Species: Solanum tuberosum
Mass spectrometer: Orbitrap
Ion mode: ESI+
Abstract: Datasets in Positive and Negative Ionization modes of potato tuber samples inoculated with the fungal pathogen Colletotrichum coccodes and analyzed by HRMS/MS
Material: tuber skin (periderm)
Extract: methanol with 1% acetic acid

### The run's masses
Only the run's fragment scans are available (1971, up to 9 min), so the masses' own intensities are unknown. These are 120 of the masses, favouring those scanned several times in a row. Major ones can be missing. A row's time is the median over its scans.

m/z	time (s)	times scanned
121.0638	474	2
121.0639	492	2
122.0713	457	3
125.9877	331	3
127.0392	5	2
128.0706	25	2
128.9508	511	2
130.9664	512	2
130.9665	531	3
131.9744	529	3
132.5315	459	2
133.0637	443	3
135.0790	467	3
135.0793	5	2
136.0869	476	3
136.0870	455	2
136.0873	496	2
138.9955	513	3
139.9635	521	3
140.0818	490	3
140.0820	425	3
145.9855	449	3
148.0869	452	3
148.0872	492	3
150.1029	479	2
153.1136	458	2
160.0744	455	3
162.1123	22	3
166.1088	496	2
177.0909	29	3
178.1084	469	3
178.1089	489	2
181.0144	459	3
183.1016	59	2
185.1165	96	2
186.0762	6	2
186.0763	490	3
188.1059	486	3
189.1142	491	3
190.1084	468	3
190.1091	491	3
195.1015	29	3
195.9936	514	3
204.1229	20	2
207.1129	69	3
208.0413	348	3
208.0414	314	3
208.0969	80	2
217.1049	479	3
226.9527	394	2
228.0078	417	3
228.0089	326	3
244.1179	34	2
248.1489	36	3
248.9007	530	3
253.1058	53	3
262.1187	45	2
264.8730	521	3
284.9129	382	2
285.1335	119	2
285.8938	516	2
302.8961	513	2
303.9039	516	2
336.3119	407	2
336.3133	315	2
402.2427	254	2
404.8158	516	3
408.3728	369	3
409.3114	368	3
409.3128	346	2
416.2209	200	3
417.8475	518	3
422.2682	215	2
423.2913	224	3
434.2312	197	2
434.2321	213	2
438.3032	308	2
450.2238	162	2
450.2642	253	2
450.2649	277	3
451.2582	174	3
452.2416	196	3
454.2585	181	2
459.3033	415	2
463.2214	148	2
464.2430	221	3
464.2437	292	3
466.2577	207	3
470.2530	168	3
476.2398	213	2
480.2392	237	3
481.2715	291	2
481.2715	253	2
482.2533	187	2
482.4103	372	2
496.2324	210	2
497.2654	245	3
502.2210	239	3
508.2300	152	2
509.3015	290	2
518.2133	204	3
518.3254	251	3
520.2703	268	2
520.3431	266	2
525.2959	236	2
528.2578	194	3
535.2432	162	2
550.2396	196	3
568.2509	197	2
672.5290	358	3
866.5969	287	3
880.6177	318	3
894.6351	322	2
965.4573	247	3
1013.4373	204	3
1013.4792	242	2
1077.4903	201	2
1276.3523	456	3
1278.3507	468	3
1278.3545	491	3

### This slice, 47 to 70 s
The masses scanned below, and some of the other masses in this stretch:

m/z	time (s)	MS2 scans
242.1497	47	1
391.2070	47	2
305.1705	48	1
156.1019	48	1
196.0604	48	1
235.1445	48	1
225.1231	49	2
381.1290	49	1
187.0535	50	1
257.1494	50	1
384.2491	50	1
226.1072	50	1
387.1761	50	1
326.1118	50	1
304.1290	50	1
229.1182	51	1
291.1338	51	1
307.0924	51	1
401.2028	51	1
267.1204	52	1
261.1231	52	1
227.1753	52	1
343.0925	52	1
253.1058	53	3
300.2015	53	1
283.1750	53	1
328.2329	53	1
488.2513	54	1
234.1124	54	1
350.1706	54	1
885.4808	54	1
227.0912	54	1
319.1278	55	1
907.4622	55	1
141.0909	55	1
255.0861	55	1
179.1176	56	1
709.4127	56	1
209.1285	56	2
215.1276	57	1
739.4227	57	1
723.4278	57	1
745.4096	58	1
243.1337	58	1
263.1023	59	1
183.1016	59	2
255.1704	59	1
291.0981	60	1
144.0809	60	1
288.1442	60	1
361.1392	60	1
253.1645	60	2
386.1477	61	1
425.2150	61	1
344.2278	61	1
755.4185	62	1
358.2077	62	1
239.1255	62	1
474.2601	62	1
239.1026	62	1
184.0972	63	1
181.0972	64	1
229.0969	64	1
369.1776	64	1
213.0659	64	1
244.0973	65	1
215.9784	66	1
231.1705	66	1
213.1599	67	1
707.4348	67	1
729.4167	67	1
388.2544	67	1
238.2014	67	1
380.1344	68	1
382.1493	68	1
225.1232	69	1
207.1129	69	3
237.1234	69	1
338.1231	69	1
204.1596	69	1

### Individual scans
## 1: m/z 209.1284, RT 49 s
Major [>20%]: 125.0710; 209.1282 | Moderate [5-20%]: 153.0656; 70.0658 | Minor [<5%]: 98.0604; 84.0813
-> Assigned product ions: 153.0656 C7H9N2O2+, 125.0710 C6H9N2O+, 70.0658 C4H8N+. The ion is C11H17N2O2+. Estimated probability 0.97.

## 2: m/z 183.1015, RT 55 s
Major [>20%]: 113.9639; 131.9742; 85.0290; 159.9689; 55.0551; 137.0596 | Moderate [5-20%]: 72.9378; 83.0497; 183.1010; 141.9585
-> Mass differences fit C2H6O to 137.0596. Assigned product ions: 137.0596 C8H9O2+, 85.0290 C4H5O2+, 83.0497 C5H7O+, 55.0551 C4H7+. The ion is C10H15O3+. Some main peaks are unassigned, so the spectrum may be mixed.

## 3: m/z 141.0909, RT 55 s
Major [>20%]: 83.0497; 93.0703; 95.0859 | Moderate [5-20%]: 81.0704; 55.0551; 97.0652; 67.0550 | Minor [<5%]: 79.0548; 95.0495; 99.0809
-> Assigned ions: 97.0652 C6H9O+, 95.0859 C7H11+, 93.0703 C7H9+, 83.0497 C5H7O+, 81.0704 C6H9+, 55.0551 C4H7+. The ion is C8H13O2+. Estimated probability 0.99.

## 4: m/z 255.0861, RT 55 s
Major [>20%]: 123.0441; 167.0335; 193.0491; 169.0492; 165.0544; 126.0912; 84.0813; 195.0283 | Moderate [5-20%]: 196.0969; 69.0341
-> Mass differences fit C5H8O4 to 123.0441. Fragments with one fitting formula: 84.0813 C5H10N+, 69.0341 C4H5O+. Commonly read as 84.0813 (lysine or pipecolate immonium), though other structures fit.

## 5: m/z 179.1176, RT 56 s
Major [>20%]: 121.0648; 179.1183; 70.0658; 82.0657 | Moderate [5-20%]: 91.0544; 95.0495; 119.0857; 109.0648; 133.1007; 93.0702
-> Fragment formulas: 121.0648 C8H9O+, 119.0857 C9H11+, 95.0495 C6H7O+, 91.0544 C7H7+, 82.0657 C5H8N+, 70.0658 C4H8N+. The ion is C10H15N2O+. Estimated probability 0.94.

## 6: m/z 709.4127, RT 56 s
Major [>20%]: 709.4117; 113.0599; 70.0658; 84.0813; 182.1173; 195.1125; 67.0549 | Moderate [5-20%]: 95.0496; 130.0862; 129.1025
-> Fragments with one fitting formula: 84.0813 C5H10N+, 70.0658 C4H8N+, 67.0549 C5H7+. Commonly read as 84.0813 (lysine or pipecolate immonium), 70.0658 (proline immonium), though other structures fit.

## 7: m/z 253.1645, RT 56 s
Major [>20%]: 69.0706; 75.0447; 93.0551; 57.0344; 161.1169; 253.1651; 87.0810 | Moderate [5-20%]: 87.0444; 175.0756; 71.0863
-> Peaks explained: 161.1169 C8H17O3+, 93.0551 C3H9O3+, 87.0810 C5H11O+, 75.0447 C3H7O2+, 69.0706 C5H9+, 57.0344 C3H5O+. Likely formula C11H24O6 ([M+H]+, ion C11H25O6+). Estimated probability 0.99. Likely class: Glycerolipids.
Ranked candidates for C11H24O6 [M+H]+: CC(C)(COCC(O)CO)COCC(O)CO, p=0.18; 3-[5-(2,3-dihydroxypropoxy)pentoxy]propane-1,2-diol, OCC(O)COCCCCCOCC(O)CO, p=0.13; 3-[2-(2,3-dihydroxypropoxymethyl)butoxy]propane-1,2-diol, CCC(COCC(O)CO)COCC(O)CO, p=0.07; other, p=0.62

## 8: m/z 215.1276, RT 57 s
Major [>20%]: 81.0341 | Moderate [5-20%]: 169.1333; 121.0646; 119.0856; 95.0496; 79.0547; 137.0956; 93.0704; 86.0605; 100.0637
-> Fragment formulas: 121.0646 C8H9O+, 81.0341 C5H5O+. Likely formula C11H18O4 ([M+H]+, ion C11H19O4+). Estimated probability 0.92.

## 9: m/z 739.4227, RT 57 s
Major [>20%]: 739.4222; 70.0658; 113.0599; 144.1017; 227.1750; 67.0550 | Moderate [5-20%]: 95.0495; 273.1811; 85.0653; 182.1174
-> Fragments with one fitting formula: 70.0658 C4H8N+, 67.0550 C5H7+. Commonly read as 70.0658 (proline immonium), though other structures fit.

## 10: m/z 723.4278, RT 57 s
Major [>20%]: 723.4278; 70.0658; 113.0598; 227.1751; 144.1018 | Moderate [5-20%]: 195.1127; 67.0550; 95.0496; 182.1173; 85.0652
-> Peaks explained: 227.1751 C12H23N2O2+, 144.1018 C7H14NO2+, 113.0598 C6H9O2+, 70.0658 C4H8N+. Likely formula C35H58N6O10 ([M+H]+, ion C35H59N6O10+). Estimated probability 0.75.
Ranked candidates for C35H58N6O10 [M+H]+: CC(=CC(=O)NCCCC(C(=O)OCCC(C)=CC(=O)NCCCC1N=C(O)C(CCCN(O)C(=O)C=C(C)CCO)N=C1O)N(C)C)CCO (in silico), p=0.12; CC(=CC(=O)NCCCC1N=C(O)C(CCCNC(=O)C=C(C)CCOC(=O)C(CCCN(O)C(=O)C=C(C)CCO)N(C)C)N=C1O)CCO (in silico), p=0.03; other, p=0.85

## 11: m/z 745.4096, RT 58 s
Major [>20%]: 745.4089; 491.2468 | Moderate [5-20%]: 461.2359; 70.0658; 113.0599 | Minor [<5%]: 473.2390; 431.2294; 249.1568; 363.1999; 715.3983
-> Comes out with scan 10, and the two masses fit one molecule, C35H58N6O10, as [M+H]+ there and [M+Na]+ here. That would make the ion C35H58N6NaO10+.

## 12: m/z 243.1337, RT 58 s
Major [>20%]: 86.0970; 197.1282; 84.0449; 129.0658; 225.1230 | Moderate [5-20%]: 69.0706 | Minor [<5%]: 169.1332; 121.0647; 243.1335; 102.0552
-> Fragments: 197.1282 C10H17N2O2+, 86.0970 C5H12N+. Likely formula C11H18N2O4 ([M+H]+, ion C11H19N2O4+). Estimated probability 0.84.
Ranked candidates for C11H18N2O4 [M+H]+: 3-(5-butan-2-yl-3,6-dioxopiperazin-2-yl)propanoic acid, CCC(C)C1NC(=O)C(CCC(=O)O)NC1=O, p=0.07; PyroglutamylIsoleucine, CCC(C)C(NC(=O)C1CCC(=O)N1)C(=O)O, p=0.06; Pyroglutamylleucine, CC(C)CC(NC(=O)C1CCC(=O)N1)C(=O)O, p=0.05; other, p=0.82

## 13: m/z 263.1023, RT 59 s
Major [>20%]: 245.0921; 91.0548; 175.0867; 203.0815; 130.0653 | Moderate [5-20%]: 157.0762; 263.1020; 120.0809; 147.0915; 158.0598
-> Mass differences fit H2O to 245.0921, C2H4O2 to 203.0815. Fragment formulas: 245.0921 C13H13N2O3+, 175.0867 C10H11N2O+, 91.0548 C7H7+. Tentatively O=C(O)CC1NC(=O)C(Cc2ccccc2)NC1=O or a related isomer (C13H14N2O4, [M+H]+). Estimated probability 0.64.

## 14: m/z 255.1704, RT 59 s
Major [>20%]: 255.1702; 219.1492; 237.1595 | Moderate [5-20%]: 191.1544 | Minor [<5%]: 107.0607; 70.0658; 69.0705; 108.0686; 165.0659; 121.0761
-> Assigned product ions: 237.1595 C13H21N2O2+, 219.1492 C13H19N2O+. Likely formula C13H22N2O3 ([M+H]+, ion C13H23N2O3+). Estimated probability 0.72.
Ranked candidates for C13H22N2O3 [M+H]+: O=C(O)CCCCCCCCC(O)c1cnc[nH]1 (in silico), p=0.11; other, p=0.89

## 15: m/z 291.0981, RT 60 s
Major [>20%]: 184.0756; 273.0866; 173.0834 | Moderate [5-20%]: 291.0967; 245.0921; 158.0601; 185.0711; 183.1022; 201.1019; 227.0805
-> Level 4: C14H14N2O5 | [M+H]+.

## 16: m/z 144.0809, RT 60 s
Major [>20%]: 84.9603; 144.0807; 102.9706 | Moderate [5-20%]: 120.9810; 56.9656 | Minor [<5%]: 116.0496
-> Ion formula probably C10H10N+.

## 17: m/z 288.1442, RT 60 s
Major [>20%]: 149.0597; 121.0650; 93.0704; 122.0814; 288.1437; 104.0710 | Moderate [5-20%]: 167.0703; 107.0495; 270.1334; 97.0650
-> The ion is C13H22NO6+. Estimated probability 1.00.

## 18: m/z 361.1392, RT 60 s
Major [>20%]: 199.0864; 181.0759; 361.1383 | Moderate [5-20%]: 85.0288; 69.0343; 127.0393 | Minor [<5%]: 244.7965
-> Assigned product ions: 199.0864 C12H11N2O+, 181.0759 C12H9N2+, 127.0393 C6H7O3+, 85.0288 C4H5O2+, 69.0343 C4H5O+. The ion is C18H21N2O6+. Estimated probability 0.98.

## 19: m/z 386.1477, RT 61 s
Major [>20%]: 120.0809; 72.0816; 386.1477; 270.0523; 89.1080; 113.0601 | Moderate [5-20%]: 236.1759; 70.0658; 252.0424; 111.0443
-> Fragments with one fitting formula: 120.0809 C8H10N+, 89.1080 C4H13N2+, 72.0816 C4H10N+, 70.0658 C4H8N+. Commonly read as 120.0809 (phenylalanine immonium), though other structures fit. Candidate ion formulas, none certain: C17H25ClN3O5+ 0.16; C21H21N3NaO3+ 0.11.

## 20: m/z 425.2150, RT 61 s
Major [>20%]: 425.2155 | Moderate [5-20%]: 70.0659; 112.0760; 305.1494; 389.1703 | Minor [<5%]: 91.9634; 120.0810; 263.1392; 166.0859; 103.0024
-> Fragments with one fitting formula: 120.0810 C8H10N+, 103.0024 C3H3O4+, 70.0659 C4H8N+. Commonly read as 120.0810 (phenylalanine immonium), 70.0659 (proline immonium), though other structures fit.

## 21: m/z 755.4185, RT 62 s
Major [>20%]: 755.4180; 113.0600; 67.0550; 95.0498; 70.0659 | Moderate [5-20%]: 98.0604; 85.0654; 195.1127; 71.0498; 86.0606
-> Ion formula probably C35H59N6O12+. Estimated probability 0.65.
Ranked candidates for C35H58N6O12 [M+H]+: CC(=CC(=O)N(O)CCCC1N=C(O)C(CCCN(O)C(=O)C=C(C)CCOC(=O)C(CCCN(O)C(=O)C=C(C)CCO)N(C)C)N=C1O)CCO, p=0.08; CC(=CC(=O)N(O)CCCC1N=C(O)C(CCCNC(=O)C=C(C)CCOC(=O)C(CCCN(O)C(=O)C=C(C)CCO)[N+](C)(C)[O-])N=C1O)CCO (in silico), p=0.03; other, p=0.89

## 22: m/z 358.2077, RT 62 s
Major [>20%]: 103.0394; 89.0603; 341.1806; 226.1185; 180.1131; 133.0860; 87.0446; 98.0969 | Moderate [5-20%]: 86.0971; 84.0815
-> Likely magnesium adduct ion: MgC16H33N3O2Cl+. Estimated probability 0.54.

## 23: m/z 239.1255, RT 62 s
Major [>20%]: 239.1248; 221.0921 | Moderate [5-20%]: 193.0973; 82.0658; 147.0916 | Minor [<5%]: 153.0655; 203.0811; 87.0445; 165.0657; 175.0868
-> Fragments with one fitting formula: 147.0916 C9H11N2+, 87.0445 C4H7O2+, 82.0658 C5H8N+. Candidate ion formulas, none certain: C9H15N6O2+ 0.19.

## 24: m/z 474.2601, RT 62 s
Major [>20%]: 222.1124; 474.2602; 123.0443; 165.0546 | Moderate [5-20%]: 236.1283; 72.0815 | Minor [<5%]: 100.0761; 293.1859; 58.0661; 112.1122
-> Fragments: 236.1283 C13H18NO3+, 222.1124 C12H16NO3+, 165.0546 C9H9O3+, 123.0443 C7H7O2+. Likely Di-dihydrocaffeoyl spermidine, O=C(CCc1ccc(O)c(O)c1)NCCCCNCCCNC(=O)CCc1ccc(O)c(O)c1 (C25H35N3O6, [M+H]+). Estimated probability 0.82. Likely class: Phenols.
Ranked candidates for C25H35N3O6 [M+H]+: Di-dihydrocaffeoyl spermidine, O=C(CCc1ccc(O)c(O)c1)NCCCCNCCCNC(=O)CCc1ccc(O)c(O)c1, p=0.82; NCCCCN(CCCNC(=O)CCc1ccc(O)c(O)c1)C(=O)CCc1ccc(O)c(O)c1, p=0.06; NCCCNCCCCN(C(=O)CCc1ccc(O)c(O)c1)C(=O)CCc1ccc(O)c(O)c1, p=0.03; NCCCN(CCCCNC(=O)CCc1ccc(O)c(O)c1)C(=O)CCc1ccc(O)c(O)c1, p=0.03; other, p=0.06

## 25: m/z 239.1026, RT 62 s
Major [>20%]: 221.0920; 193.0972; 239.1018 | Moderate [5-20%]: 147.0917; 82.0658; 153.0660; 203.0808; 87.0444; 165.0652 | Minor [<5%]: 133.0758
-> Assigned ions: 221.0920 C11H13N2O3+, 203.0808 C11H11N2O2+, 193.0972 C10H13N2O2+, 153.0660 C7H9N2O2+, 147.0917 C9H11N2+, 82.0658 C5H8N+. Likely formula C11H14N2O4 ([M+H]+, ion C11H15N2O4+). Estimated probability 0.94.
Ranked candidates for C11H14N2O4 [M+H]+: 3-[5-(2-carboxyethyl)-6-methylpyrazin-2-yl]propanoic acid, Cc1nc(CCC(=O)O)cnc1CCC(=O)O, p=0.21; O=C(O)CCCc1cnc(CCC(=O)O)cn1 (in silico), p=0.07; other, p=0.72

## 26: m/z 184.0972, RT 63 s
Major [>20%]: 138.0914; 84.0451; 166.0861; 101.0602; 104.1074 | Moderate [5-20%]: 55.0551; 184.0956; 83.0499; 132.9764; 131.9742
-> Assigned product ions: 166.0861 C9H12NO2+, 138.0914 C8H12NO+, 101.0602 C5H9O2+, 84.0451 C4H6NO+. The ion is C9H14NO3+. Estimated probability 1.00.

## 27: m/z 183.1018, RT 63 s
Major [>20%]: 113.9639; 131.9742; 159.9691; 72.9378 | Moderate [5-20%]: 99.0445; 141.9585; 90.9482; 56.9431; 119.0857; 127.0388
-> Reads as inorganic or metal-containing ion. Estimated probability 0.80.

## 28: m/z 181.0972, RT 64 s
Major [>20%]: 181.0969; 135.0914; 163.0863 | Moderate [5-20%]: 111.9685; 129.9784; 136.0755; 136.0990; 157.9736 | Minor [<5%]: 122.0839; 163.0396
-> Assigned ions: 163.0863 C9H11N2O+, 135.0914 C8H11N2+. The ion is C9H13N2O2+. Estimated probability 1.00.

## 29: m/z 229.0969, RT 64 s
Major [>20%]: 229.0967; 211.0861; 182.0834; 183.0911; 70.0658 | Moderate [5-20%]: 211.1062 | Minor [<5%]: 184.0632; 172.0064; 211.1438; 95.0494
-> Fragments: 211.0861 C13H11N2O+, 183.0911 C12H11N2+, 70.0658 C4H8N+. Likely formula C13H12N2O2 ([M+H]+, ion C13H13N2O2+). Estimated probability 0.90.
Ranked candidates for C13H12N2O2 [M+H]+: 2-(2-aminoanilino)benzoic acid, Nc1ccccc1Nc1ccccc1C(=O)O, p=0.18; 1-(9H-pyrido[3,4-b]indol-1-yl)ethane-1,2-diol, OCC(O)c1nccc2c1[nH]c1ccccc12, p=0.09; 9-amino-1,2-dihydroacridine-1,2-diol, Nc1c2c(nc3ccccc13)C=CC(O)C2O, p=0.09; other, p=0.64

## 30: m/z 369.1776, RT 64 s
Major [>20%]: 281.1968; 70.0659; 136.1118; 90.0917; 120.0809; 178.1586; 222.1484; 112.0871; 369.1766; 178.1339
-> Fragments with one fitting formula: 136.1118 C9H14N+, 120.0809 C8H10N+, 90.0917 C4H12NO+, 70.0659 C4H8N+. Commonly read as 120.0809 (phenylalanine immonium), 70.0659 (proline immonium), though other structures fit.

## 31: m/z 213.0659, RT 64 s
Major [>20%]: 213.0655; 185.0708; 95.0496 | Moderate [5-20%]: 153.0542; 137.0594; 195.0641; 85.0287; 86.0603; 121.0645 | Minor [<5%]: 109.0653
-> Fragments: 185.0708 C11H9N2O+, 85.0287 C4H5O2+. Likely formula C12H8N2O2 ([M+H]+, ion C12H9N2O2+). Estimated probability 0.87.
Ranked candidates for C12H8N2O2 [M+H]+: 2-Amino-3H-phenoxazin-3-one, Nc1cc2nc3ccccc3oc-2cc1=O, p=0.10; other, p=0.90

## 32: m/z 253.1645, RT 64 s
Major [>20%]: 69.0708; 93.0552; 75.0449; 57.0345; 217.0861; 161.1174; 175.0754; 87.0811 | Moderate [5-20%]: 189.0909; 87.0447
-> Peaks explained: 161.1174 C8H17O3+, 93.0552 C3H9O3+, 87.0811 C5H11O+, 75.0449 C3H7O2+, 69.0708 C5H9+, 57.0345 C3H5O+. Likely formula C11H24O6 ([M+H]+, ion C11H25O6+). Estimated probability 0.95. Likely class: Glycerolipids.
Ranked candidates for C11H24O6 [M+H]+: CC(C)(COCC(O)CO)COCC(O)CO, p=0.18; 3-[5-(2,3-dihydroxypropoxy)pentoxy]propane-1,2-diol, OCC(O)COCCCCCOCC(O)CO, p=0.13; 3-[2-(2,3-dihydroxypropoxymethyl)butoxy]propane-1,2-diol, CCC(COCC(O)CO)COCC(O)CO, p=0.07; other, p=0.62

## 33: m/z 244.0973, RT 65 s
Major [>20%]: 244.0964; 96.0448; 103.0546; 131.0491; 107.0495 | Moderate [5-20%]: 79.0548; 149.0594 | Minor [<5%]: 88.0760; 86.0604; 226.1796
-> Peaks explained: 131.0491 C9H7O+, 107.0495 C7H7O+, 103.0546 C8H7+, 96.0448 C5H6NO+. The ion is C14H14NO3+. Estimated probability 0.94. Likely class: Phenylpropanoic acids.

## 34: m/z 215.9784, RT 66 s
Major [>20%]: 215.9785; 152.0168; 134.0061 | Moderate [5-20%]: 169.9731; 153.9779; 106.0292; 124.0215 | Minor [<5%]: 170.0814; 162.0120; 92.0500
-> Fragment formulas: 152.0168 C7H6NOS+, 134.0061 C7H4NS+. 2-Benzothiazolesulfonic acid, C7H5NO3S2, [M+H]+, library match (level 2). SMILES O=S(=O)(O)c1nc2ccccc2s1. Belongs to Benzothiazoles.

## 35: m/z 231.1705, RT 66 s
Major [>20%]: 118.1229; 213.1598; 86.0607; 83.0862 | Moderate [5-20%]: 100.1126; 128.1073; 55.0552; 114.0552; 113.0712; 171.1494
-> Fragment formulas: 213.1598 C11H21N2O2+, 118.1229 C6H16NO+, 86.0607 C4H8NO+. Likely formula C11H22N2O3 ([M+H]+, ion C11H23N2O3+). Estimated probability 0.99.
Ranked candidates for C11H22N2O3 [M+H]+: 2-acetamido-N-(1-hydroxy-4-methylpentan-2-yl)propanamide, CC(=O)NC(C)C(=O)NC(CO)CC(C)C, p=0.06; 2-acetamido-N-(1-hydroxy-4-methylpentan-3-yl)propanamide, CC(=O)NC(C)C(=O)NC(CCO)C(C)C, p=0.05; other, p=0.89

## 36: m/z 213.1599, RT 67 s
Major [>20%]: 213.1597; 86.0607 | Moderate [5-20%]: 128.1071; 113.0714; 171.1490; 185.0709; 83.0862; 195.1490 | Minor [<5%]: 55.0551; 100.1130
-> Comes out with scan 35, and the two masses fit one molecule, C11H22N2O3, as [M+H]+ there and [M+H-H2O]+ here. The ion is then C11H21N2O2+.

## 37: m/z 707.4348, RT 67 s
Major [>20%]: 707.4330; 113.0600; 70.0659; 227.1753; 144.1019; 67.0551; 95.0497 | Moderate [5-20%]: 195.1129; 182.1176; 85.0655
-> Fragments with one fitting formula: 95.0497 C6H7O+, 85.0655 C5H9O+, 70.0659 C4H8N+, 67.0551 C5H7+. Commonly read as 70.0659 (proline immonium), though other structures fit.

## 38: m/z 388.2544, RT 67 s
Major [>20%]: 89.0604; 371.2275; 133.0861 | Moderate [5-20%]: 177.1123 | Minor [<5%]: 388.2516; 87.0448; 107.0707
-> Assigned ions: 371.2275 C16H35O9+, 89.0604 C4H9O2+. Octaethylene glycol, OCCOCCOCCOCCOCCOCCOCCOCCO; C16H34O9, [M+NH4]+. No standard was run. Estimated probability 0.92. Likely class: Organooxygen compounds.
Ranked candidates for C16H34O9 [M+NH4]+: Octaethylene glycol, OCCOCCOCCOCCOCCOCCOCCOCCO, p=0.92; other, p=0.08

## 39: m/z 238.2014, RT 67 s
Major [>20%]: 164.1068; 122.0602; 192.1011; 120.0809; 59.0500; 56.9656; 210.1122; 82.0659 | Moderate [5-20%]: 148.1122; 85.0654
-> No annotation.

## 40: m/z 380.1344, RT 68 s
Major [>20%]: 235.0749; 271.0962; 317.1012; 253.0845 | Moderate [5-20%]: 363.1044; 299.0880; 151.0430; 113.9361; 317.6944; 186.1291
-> Fragment formulas: 317.1012 C17H17O6+, 271.0962 C16H15O4+, 235.0749 C16H11O2+, 186.1291 C13H16N+. Likely formula C18H18O8 ([M+NH4]+, ion C18H22NO8+). Estimated probability 0.96.

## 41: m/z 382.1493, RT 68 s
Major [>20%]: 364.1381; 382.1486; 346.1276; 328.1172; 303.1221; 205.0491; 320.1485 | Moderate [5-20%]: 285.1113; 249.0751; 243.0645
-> Mass differences fit 2 H2O to 346.1276, 3 H2O to 328.1172. Fragment formulas: 364.1381 C18H22NO7+, 346.1276 C18H20NO6+, 328.1172 C18H18NO5+, 320.1485 C17H22NO5+, 303.1221 C17H19O5+, 205.0491 C11H9O4+. Likely formula C18H23NO8 ([M+H]+, ion C18H24NO8+). Estimated probability 0.87.

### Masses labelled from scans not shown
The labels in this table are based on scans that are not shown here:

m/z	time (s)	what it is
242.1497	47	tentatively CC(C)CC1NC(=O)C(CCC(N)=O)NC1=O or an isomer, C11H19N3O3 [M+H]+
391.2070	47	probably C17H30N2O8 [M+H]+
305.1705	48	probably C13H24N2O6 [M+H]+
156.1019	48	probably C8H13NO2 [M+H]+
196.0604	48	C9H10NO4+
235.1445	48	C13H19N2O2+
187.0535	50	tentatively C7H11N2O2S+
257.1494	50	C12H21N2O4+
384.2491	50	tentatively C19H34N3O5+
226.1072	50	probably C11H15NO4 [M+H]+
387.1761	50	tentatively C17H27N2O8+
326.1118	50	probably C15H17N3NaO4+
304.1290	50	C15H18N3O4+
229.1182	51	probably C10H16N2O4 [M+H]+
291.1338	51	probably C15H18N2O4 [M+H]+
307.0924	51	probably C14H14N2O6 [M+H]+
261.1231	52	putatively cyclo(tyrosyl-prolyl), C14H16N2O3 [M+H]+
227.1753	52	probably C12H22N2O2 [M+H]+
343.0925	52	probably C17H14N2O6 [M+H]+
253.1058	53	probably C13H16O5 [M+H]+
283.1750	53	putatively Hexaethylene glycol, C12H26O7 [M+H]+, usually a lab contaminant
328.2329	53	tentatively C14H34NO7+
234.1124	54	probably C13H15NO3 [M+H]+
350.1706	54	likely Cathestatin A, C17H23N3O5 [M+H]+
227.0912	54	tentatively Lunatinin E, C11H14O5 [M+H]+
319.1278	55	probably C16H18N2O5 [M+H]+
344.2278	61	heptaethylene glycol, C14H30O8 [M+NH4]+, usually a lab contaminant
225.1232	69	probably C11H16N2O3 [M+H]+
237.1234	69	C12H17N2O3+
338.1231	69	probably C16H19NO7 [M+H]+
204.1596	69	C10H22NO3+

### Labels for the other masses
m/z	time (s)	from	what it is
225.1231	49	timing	probably [M+H-NH3]+ of the molecule that gives 242.1497 (tentatively CC(C)CC1NC(=O)C(CCC(N)=O)NC1=O or an isomer)
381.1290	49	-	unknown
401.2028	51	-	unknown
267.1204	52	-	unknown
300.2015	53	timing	probably [M+NH4]+ of the molecule that gives 283.1750 (putatively Hexaethylene glycol), usually a lab contaminant
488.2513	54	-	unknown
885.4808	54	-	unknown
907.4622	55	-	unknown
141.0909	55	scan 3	C8H13O2+
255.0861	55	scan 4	unknown
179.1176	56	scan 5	C10H15N2O+
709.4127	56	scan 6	unknown
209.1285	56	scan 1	C11H17N2O2+
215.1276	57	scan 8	probably C11H18O4 [M+H]+
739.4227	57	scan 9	unknown
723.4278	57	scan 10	probably C35H58N6O10 [M+H]+
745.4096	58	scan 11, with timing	probably [M+Na]+ of the molecule that gives 723.4278 (C35H58N6O10)
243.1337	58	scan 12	probably C11H18N2O4 [M+H]+
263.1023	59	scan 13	tentatively O=C(O)CC1NC(=O)C(Cc2ccccc2)NC1=O or an isomer, C13H14N2O4 [M+H]+
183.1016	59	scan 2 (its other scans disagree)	probably C10H15O3+ (the spectrum may be mixed)
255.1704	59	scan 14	probably C13H22N2O3 [M+H]+
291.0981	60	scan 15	probably C14H14N2O5 [M+H]+
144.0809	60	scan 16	tentatively C10H10N+
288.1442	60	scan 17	C13H22NO6+
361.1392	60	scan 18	C18H21N2O6+
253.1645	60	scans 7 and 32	probably C11H24O6 [M+H]+
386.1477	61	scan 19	unknown
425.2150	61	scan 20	unknown
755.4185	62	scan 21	tentatively C35H59N6O12+
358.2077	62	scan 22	probably a magnesium adduct ion
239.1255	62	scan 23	unknown
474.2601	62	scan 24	likely Di-dihydrocaffeoyl spermidine, C25H35N3O6 [M+H]+
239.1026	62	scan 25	probably C11H14N2O4 [M+H]+
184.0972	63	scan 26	C9H14NO3+
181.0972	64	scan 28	C9H13N2O2+
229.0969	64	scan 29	probably C13H12N2O2 [M+H]+
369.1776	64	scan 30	unknown
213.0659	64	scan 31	probably C12H8N2O2 [M+H]+
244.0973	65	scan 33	C14H14NO3+
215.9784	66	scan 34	putatively 2-Benzothiazolesulfonic acid, C7H5NO3S2 [M+H]+, usually a lab contaminant
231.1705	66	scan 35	probably C11H22N2O3 [M+H]+
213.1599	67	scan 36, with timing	probably [M+H-H2O]+ of the molecule that gives 231.1705 (C11H22N2O3)
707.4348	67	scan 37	unknown
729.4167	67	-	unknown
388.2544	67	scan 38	Octaethylene glycol, C16H34O9 [M+NH4]+, usually a lab contaminant
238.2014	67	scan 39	unknown
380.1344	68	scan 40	probably C18H18O8 [M+NH4]+
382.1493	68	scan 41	probably C18H23NO8 [M+H]+
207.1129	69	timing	probably [M+H-H2O]+ of the molecule that gives 225.1232 (C11H16N2O3)

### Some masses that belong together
- At 47 s, 2 masses probably come from one molecule, tentatively CC(C)CC1NC(=O)C(CCC(N)=O)NC1=O or an isomer (C11H19N3O3): 242.1497 [M+H]+ and 225.1231 [M+H-NH3]+.
- At 53 s, 2 masses probably come from one molecule, putatively Hexaethylene glycol (C12H26O7), usually a lab contaminant: 283.1750 [M+H]+ and 300.2015 [M+NH4]+.
- At 57 s, 2 masses probably come from one molecule, C35H58N6O10: 723.4278 [M+H]+ and 745.4096 [M+Na]+.
- At 66 s, 2 masses probably come from one molecule, C11H22N2O3: 231.1705 [M+H]+ and 213.1599 [M+H-H2O]+.
- At 69 s, 2 masses probably come from one molecule, C11H16N2O3: 225.1232 [M+H]+ and 207.1129 [M+H-H2O]+.